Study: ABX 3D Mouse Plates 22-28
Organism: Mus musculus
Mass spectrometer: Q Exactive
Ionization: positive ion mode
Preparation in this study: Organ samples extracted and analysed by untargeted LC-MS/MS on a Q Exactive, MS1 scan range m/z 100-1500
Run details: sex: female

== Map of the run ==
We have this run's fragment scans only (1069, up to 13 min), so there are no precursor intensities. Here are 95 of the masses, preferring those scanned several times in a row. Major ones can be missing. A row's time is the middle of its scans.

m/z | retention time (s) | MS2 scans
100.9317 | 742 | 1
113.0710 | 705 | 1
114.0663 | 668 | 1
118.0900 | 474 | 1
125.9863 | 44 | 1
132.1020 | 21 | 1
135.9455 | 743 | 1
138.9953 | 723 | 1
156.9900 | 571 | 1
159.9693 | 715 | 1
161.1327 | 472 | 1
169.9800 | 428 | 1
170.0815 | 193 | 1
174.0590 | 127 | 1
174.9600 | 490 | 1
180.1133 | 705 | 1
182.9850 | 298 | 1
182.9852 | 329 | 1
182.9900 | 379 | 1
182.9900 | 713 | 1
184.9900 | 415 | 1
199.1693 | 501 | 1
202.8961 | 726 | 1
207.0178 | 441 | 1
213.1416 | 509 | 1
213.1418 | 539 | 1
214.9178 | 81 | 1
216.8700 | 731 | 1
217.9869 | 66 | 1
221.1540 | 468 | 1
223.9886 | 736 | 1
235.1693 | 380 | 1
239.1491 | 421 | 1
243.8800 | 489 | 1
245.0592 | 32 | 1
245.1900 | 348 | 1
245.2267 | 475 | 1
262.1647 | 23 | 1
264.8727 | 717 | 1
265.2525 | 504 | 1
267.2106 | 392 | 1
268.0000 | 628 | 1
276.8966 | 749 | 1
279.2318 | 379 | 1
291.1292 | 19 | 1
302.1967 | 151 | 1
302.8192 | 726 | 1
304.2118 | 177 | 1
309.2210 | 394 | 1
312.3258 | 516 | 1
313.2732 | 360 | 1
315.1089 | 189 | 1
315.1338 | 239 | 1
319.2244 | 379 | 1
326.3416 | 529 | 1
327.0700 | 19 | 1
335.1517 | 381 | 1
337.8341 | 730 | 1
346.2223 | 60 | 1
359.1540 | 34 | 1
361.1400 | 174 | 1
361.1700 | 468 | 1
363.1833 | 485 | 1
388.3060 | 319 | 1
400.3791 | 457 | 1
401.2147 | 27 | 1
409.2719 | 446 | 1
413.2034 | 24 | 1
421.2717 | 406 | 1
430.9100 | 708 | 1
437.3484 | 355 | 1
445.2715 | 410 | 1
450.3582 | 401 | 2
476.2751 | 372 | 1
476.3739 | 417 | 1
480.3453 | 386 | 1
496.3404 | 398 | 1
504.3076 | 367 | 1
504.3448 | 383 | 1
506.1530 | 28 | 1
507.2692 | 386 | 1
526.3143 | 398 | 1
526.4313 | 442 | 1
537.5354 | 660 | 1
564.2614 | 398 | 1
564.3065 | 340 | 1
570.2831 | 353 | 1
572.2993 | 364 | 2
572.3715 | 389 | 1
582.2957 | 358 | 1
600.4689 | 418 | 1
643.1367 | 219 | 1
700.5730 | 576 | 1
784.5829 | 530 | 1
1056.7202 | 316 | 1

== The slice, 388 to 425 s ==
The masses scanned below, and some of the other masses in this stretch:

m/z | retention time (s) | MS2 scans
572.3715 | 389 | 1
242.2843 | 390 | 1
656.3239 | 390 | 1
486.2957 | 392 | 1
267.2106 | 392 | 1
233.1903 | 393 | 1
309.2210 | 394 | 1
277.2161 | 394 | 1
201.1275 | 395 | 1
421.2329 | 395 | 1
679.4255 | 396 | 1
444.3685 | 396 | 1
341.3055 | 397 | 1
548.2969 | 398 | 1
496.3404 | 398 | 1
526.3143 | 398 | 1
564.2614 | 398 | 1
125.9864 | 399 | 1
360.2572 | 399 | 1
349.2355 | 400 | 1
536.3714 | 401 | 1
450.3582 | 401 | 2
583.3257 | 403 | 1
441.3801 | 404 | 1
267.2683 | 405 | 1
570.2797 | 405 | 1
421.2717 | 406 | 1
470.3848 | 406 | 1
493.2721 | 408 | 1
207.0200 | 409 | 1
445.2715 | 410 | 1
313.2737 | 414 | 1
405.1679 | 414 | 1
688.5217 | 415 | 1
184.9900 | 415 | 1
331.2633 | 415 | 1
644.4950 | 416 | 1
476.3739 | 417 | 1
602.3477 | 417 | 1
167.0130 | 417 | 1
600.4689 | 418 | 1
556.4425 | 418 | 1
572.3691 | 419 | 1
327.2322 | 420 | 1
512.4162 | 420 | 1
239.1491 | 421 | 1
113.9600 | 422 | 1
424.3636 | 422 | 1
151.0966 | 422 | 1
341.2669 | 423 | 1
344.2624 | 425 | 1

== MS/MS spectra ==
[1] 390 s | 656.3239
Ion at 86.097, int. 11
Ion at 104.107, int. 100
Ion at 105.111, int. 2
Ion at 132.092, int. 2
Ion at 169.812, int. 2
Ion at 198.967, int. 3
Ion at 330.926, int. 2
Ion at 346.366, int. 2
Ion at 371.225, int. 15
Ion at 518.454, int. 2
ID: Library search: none. Formula: undetermined. Low-mass fragments fit 104.107 C5H14NO+, 86.097 C5H12N+.

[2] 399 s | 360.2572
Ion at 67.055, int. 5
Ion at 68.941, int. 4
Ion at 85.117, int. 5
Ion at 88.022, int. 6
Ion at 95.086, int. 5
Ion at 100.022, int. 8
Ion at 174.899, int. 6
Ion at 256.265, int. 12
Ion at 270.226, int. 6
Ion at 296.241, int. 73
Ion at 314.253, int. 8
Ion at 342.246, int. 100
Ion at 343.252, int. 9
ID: Ion C19H38NO3S+, likely [M+H]+ of C19H37NO3S; structure open. Class: Carboxylic acids and derivatives.
Peaks:
m/z 342.246 C19H36NO2S+ loss of H2O
m/z 314.253 C18H36NOS+ loss of CH2O2
m/z 296.241 C18H34NS+ loss of CH2O2 + H2O
m/z 270.226 C16H32NS+ loss of C3H6O3
m/z 100.022 C4H6NS+
m/z 95.086 C7H11+
m/z 88.022 C3H6NS+
m/z 67.055 C5H7+

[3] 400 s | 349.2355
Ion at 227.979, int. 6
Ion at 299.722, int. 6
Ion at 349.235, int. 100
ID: Ion formula probably C19H34NaO4+. This ion alone may not settle the call.

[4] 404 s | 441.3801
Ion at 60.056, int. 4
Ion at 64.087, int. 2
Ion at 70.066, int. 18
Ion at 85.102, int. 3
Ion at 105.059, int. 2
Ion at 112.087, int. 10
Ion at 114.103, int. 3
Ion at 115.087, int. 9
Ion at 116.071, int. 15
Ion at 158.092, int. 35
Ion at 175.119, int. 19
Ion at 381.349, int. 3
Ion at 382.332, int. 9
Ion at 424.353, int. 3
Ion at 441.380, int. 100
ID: Level 3: C24H48N4O3 | [M+H]+ | N(CCCC(NC(=O)CCCCCCCCCCCCCCCCC)C(=O)O)=C(N)N or isomer Chain isomers are possible.
Peaks:
m/z 441.380 C24H49N4O3+ (precursor)
m/z 424.353 C24H46N3O3+ loss of NH3
m/z 382.332 C23H44NO3+ loss of CH5N3
m/z 381.349 C23H45N2O2+ loss of CH4N2O
m/z 175.119 C6H15N4O2+
m/z 158.092 C6H12N3O2+
m/z 116.071 C5H10NO2+
m/z 115.087 C5H11N2O+
m/z 114.103 C5H12N3+
m/z 112.087 C5H10N3+
m/z 85.102 C6H13+
m/z 70.066 C4H8N+

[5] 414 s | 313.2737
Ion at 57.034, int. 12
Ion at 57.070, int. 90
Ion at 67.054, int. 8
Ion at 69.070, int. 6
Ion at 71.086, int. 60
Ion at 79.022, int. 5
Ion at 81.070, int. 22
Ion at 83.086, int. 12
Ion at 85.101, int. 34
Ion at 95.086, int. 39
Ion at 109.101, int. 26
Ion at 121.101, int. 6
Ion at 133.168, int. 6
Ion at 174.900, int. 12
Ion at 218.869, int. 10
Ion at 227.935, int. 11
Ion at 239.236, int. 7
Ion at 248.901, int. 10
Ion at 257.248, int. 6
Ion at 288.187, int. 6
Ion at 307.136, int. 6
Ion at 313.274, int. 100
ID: Probably MG 16:0, C19H38O4, as [M+H-H2O]+.
Peaks:
m/z 313.274 C19H37O3+ (precursor)
m/z 257.248 C16H33O2+ loss of C3H4O
m/z 239.236 C16H31O+ loss of C3H6O2
m/z 121.101 C9H13+
m/z 109.101 C8H13+
m/z 95.086 C7H11+
m/z 85.101 C6H13+
m/z 83.086 C6H11+
m/z 81.070 C6H9+
m/z 71.086 C5H11+
m/z 69.070 C5H9+
m/z 67.054 C5H7+
m/z 57.070 C4H9+
m/z 57.034 C3H5O+

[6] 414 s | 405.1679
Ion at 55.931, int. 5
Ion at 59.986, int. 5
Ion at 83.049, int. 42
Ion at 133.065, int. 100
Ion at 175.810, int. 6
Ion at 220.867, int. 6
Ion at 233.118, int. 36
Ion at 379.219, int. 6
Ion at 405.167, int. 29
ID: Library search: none. Formula candidates: C18H30O8P+, score 0.20. Low-mass fragments fit 83.049 C5H7O+.

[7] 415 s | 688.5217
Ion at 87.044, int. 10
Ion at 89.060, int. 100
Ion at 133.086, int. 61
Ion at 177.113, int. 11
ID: Ion C34H74NO12+, likely [M+NH4]+ of C34H70O12; structure open.
Chance of each structure for C34H70O12 [M+NH4]+:
CCCCCCCCCCCCOCCOCCOCCOCCOCCOCCOCCOCCOCCOCCOCCO (36%)
CCCCCCCCCCC(C)OCCOCCOCCOCCOCCOCCOCCOCCOCCOCCOCCO (in silico) (4%)
not listed (60%)
Peaks:
m/z 177.113 C8H17O4+
m/z 133.086 C6H13O3+
m/z 89.060 C4H9O2+
m/z 87.044 C4H7O2+

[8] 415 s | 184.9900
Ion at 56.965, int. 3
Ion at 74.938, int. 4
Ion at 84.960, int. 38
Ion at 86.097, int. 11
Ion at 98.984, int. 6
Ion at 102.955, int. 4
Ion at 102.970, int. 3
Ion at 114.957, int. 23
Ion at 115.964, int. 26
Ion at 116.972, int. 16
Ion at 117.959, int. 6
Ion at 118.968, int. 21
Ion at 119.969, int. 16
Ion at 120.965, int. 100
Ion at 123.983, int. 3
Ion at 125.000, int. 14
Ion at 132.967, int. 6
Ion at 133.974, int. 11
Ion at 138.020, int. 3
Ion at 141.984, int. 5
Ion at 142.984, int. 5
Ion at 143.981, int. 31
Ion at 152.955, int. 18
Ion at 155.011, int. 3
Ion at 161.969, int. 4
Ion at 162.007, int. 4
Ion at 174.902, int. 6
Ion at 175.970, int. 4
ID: Reads as inorganic or metal-containing ion.

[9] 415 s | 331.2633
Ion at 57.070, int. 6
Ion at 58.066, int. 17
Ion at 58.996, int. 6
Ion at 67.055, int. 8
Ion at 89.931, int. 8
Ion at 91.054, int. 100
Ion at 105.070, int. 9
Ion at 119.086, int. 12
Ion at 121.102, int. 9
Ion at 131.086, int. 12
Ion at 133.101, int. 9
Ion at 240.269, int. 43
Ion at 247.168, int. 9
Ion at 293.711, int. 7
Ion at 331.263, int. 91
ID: Composition C22H35O2+; not identified further. A better scan would help confirm this.
Peaks:
m/z 331.263 C22H35O2+ (precursor)
m/z 133.101 C10H13+
m/z 131.086 C10H11+
m/z 121.102 C9H13+
m/z 119.086 C9H11+
m/z 105.070 C8H9+
m/z 91.054 C7H7+
m/z 67.055 C5H7+
m/z 57.070 C4H9+

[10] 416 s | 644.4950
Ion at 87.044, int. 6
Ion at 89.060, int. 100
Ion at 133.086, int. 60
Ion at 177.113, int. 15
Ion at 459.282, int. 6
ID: Ion C32H70NO11+, likely [M+NH4]+ of C32H66O11; structure open. Class: Organooxygen compounds.
Chance of each structure for C32H66O11 [M+NH4]+:
CCCCCCCCCCCCOCCOCCOCCOCCOCCOCCOCCOCCOCCOCCO (37%)
CC(C)CC(C)CC(CC(C)C)OCCOCCOCCOCCOCCOCCOCCOCCOCCOCCO (6%)
CCCCCCCCCCC(C)OCCOCCOCCOCCOCCOCCOCCOCCOCCOCCO (in silico) (4%)
not listed (53%)
Peaks:
m/z 459.282 C20H43O11+
m/z 177.113 C8H17O4+
m/z 133.086 C6H13O3+
m/z 89.060 C4H9O2+
m/z 87.044 C4H7O2+

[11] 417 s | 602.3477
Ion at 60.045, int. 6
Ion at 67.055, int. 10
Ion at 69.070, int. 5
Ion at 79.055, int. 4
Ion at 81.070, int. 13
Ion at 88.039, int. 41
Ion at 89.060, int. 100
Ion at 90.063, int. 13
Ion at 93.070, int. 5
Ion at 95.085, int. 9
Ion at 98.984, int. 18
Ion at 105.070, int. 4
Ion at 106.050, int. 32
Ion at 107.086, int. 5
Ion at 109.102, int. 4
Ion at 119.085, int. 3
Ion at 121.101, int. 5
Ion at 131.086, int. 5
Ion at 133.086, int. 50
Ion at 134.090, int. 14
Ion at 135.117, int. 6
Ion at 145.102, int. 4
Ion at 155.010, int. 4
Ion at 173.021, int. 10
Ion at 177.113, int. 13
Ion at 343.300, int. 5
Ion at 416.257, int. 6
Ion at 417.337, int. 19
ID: Tentatively the lipid LPS 24:4 (C30H52NO9P, [M+H]+).
Peaks:
m/z 417.337 C27H45O3+
m/z 416.257 C21H39NO5P+
m/z 343.300 C24H39O+
m/z 177.113 C8H17O4+
m/z 173.021 C3H10O6P+
m/z 145.102 C11H13+
m/z 135.117 C10H15+
m/z 133.086 C6H13O3+
m/z 131.086 C10H11+
m/z 121.101 C9H13+
m/z 109.102 C8H13+
m/z 107.086 C8H11+
m/z 106.050 C3H8NO3+
m/z 105.070 C8H9+
m/z 98.984 H4O4P+
m/z 95.085 C7H11+
m/z 93.070 C7H9+
m/z 89.060 C4H9O2+
m/z 88.039 C3H6NO2+
m/z 81.070 C6H9+
m/z 79.055 C6H7+
m/z 69.070 C5H9+
m/z 67.055 C5H7+
m/z 60.045 C2H6NO+

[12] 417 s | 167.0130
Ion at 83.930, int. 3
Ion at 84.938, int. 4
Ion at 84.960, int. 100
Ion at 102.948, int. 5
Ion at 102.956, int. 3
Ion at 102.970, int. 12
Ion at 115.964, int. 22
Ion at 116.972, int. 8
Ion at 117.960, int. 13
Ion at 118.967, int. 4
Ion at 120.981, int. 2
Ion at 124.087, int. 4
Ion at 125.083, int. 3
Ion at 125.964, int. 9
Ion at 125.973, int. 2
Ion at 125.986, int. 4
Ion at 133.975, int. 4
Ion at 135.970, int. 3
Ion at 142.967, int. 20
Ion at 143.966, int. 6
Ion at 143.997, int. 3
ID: Reads as inorganic or metal-containing ion.

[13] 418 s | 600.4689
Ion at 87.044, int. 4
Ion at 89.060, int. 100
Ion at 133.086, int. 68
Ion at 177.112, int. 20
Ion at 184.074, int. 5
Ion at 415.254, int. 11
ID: Likely Polidocanol, CCCCCCCCCCCCOCCOCCOCCOCCOCCOCCOCCOCCOCCO or a close isomer (C30H62O10, [M+NH4]+). Class: Organooxygen compounds.
Peaks:
m/z 415.254 C18H39O10+
m/z 177.112 C8H17O4+
m/z 133.086 C6H13O3+
m/z 89.060 C4H9O2+
m/z 87.044 C4H7O2+

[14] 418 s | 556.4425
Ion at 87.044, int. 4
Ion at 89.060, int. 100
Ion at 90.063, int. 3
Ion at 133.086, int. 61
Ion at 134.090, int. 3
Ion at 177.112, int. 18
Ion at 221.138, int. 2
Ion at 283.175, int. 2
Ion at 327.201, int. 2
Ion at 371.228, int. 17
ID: Likely Octaethylene glycol monododecyl ether, CCCCCCCCCCCCOCCOCCOCCOCCOCCOCCOCCOCCO or a close isomer (C28H58O9, [M+NH4]+). Class: Organooxygen compounds.
Peaks:
m/z 371.228 C16H35O9+
m/z 177.112 C8H17O4+
m/z 133.086 C6H13O3+
m/z 89.060 C4H9O2+

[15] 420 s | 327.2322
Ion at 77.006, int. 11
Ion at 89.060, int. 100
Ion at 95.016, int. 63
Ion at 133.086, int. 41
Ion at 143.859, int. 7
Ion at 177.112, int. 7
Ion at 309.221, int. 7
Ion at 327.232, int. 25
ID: Ion formula probably C22H31O2+. A better scan would help confirm this.

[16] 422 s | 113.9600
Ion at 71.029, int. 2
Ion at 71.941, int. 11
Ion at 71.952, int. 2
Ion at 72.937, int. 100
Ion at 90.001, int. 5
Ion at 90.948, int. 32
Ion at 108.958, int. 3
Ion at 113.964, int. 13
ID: Reads as inorganic or metal-containing ion.

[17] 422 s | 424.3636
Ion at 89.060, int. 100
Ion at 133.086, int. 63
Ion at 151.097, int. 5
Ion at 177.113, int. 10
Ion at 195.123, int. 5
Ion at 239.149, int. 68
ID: Likely Laureth-5, CCCCCCCCCCCCOCCOCCOCCOCCOCCO or a close isomer (C22H46O6, [M+NH4]+). Class: Organooxygen compounds.
Chance of each structure for C22H46O6 [M+NH4]+:
Laureth-5, CCCCCCCCCCCCOCCOCCOCCOCCOCCO (49%)
CCCCCCCCCCC(C)OCCOCCOCCOCCOCCO (17%)
CCCCCCCCCC(CC)OCCOCCOCCOCCOCCO (9%)
CCCCCCCC(CCCC)OCCOCCOCCOCCOCCO (4%)
not listed (21%)
Peaks:
m/z 239.149 C10H23O6+
m/z 195.123 C8H19O5+
m/z 151.097 C6H15O4+

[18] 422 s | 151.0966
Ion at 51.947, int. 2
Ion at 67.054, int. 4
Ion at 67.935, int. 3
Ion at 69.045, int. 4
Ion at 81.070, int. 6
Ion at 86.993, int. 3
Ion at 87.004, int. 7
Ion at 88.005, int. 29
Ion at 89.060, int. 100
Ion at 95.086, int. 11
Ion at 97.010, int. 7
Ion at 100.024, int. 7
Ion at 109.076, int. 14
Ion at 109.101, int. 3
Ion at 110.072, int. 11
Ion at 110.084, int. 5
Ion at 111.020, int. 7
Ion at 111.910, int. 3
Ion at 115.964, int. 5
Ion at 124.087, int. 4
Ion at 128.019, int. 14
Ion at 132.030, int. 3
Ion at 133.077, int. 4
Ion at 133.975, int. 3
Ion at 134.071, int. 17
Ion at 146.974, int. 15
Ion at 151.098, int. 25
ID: Likely Triethylene glycol, OCCOCCOCCO (C6H14O4, [M+H]+).

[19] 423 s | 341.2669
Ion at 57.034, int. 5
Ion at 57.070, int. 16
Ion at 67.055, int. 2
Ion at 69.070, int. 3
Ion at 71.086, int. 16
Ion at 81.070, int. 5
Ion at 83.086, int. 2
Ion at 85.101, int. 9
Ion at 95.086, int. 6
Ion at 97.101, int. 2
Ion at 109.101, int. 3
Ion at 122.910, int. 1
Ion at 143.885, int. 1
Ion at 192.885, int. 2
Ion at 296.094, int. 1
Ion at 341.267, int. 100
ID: [M+Na]+ of C18H38O4; a weak lead is Triethylene Glycol Monododecyl Ether, CCCCCCCCCCCCOCCOCCOCCO or something close to it. This ion alone may not settle the call.
Peaks:
m/z 341.267 C18H38NaO4+ (precursor)
m/z 109.101 C8H13+
m/z 97.101 C7H13+
m/z 95.086 C7H11+
m/z 85.101 C6H13+
m/z 83.086 C6H11+
m/z 81.070 C6H9+
m/z 71.086 C5H11+
m/z 69.070 C5H9+
m/z 67.055 C5H7+
m/z 57.070 C4H9+
m/z 57.034 C3H5O+

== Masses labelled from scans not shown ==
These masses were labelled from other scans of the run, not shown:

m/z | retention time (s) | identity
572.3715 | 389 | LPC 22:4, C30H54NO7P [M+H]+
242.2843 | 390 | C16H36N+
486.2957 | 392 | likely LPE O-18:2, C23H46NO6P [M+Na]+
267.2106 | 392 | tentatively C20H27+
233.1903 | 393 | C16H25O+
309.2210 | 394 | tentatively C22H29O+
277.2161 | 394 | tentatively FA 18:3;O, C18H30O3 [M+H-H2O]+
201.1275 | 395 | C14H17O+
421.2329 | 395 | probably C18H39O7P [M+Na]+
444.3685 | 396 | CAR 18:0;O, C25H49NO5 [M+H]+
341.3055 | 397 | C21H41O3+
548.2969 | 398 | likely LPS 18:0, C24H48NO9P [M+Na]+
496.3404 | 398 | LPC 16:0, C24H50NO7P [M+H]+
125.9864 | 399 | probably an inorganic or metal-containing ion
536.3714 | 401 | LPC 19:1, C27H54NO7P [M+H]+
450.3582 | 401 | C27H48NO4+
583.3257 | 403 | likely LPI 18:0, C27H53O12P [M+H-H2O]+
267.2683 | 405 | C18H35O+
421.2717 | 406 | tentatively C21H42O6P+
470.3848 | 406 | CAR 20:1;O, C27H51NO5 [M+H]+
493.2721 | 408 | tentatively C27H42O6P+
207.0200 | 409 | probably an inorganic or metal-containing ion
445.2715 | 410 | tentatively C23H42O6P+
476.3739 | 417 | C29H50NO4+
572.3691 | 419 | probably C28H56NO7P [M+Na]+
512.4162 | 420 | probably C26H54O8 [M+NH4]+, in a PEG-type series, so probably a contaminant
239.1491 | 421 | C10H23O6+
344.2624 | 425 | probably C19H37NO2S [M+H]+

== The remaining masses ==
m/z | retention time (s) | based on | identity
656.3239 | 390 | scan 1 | unknown
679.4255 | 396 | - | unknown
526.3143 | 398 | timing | probably [M+H]+ of the molecule that gives 548.2969 (likely LPS 18:0)
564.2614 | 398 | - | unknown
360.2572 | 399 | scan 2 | probably C19H37NO3S [M+H]+
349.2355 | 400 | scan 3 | tentatively C19H34NaO4+
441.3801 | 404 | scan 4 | tentatively CCCCCCCCCCCCCCCCCC(=O)NC(CCCN=C(N)N)C(=O)O or an isomer, C24H48N4O3 [M+H]+
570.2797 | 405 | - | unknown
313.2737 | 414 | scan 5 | likely MG 16:0, C19H38O4 [M+H-H2O]+
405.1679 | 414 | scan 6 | unknown
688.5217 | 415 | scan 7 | probably C34H70O12 [M+NH4]+, in a PEG-type series, so probably a contaminant
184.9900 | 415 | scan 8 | probably an inorganic or metal-containing ion
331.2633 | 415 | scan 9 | probably C22H35O2+
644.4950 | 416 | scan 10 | probably C32H66O11 [M+NH4]+, in a PEG-type series, so probably a contaminant
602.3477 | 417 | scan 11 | tentatively LPS 24:4, C30H52NO9P [M+H]+
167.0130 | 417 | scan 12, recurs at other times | probably an inorganic or metal-containing ion (perhaps background, or a peak's tail)
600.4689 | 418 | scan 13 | likely Polidocanol or an isomer, C30H62O10 [M+NH4]+, usually a lab contaminant
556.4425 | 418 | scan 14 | likely Octaethylene glycol monododecyl ether or an isomer, C28H58O9 [M+NH4]+, usually a lab contaminant
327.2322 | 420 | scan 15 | tentatively C22H31O2+
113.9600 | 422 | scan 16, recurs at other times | probably an inorganic or metal-containing ion (perhaps background, or a peak's tail)
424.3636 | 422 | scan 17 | likely Laureth-5 or an isomer, C22H46O6 [M+NH4]+, usually a lab contaminant
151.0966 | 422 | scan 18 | likely Triethylene glycol, C6H14O4 [M+H]+, usually a lab contaminant
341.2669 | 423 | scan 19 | tentatively Triethylene Glycol Monododecyl Ether or an isomer, C18H38O4 [M+Na]+, usually a lab contaminant

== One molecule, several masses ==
- At 398 s, 2 masses probably come from one molecule, likely LPS 18:0 (C24H48NO9P): 548.2969 [M+Na]+ and 526.3143 [M+H]+.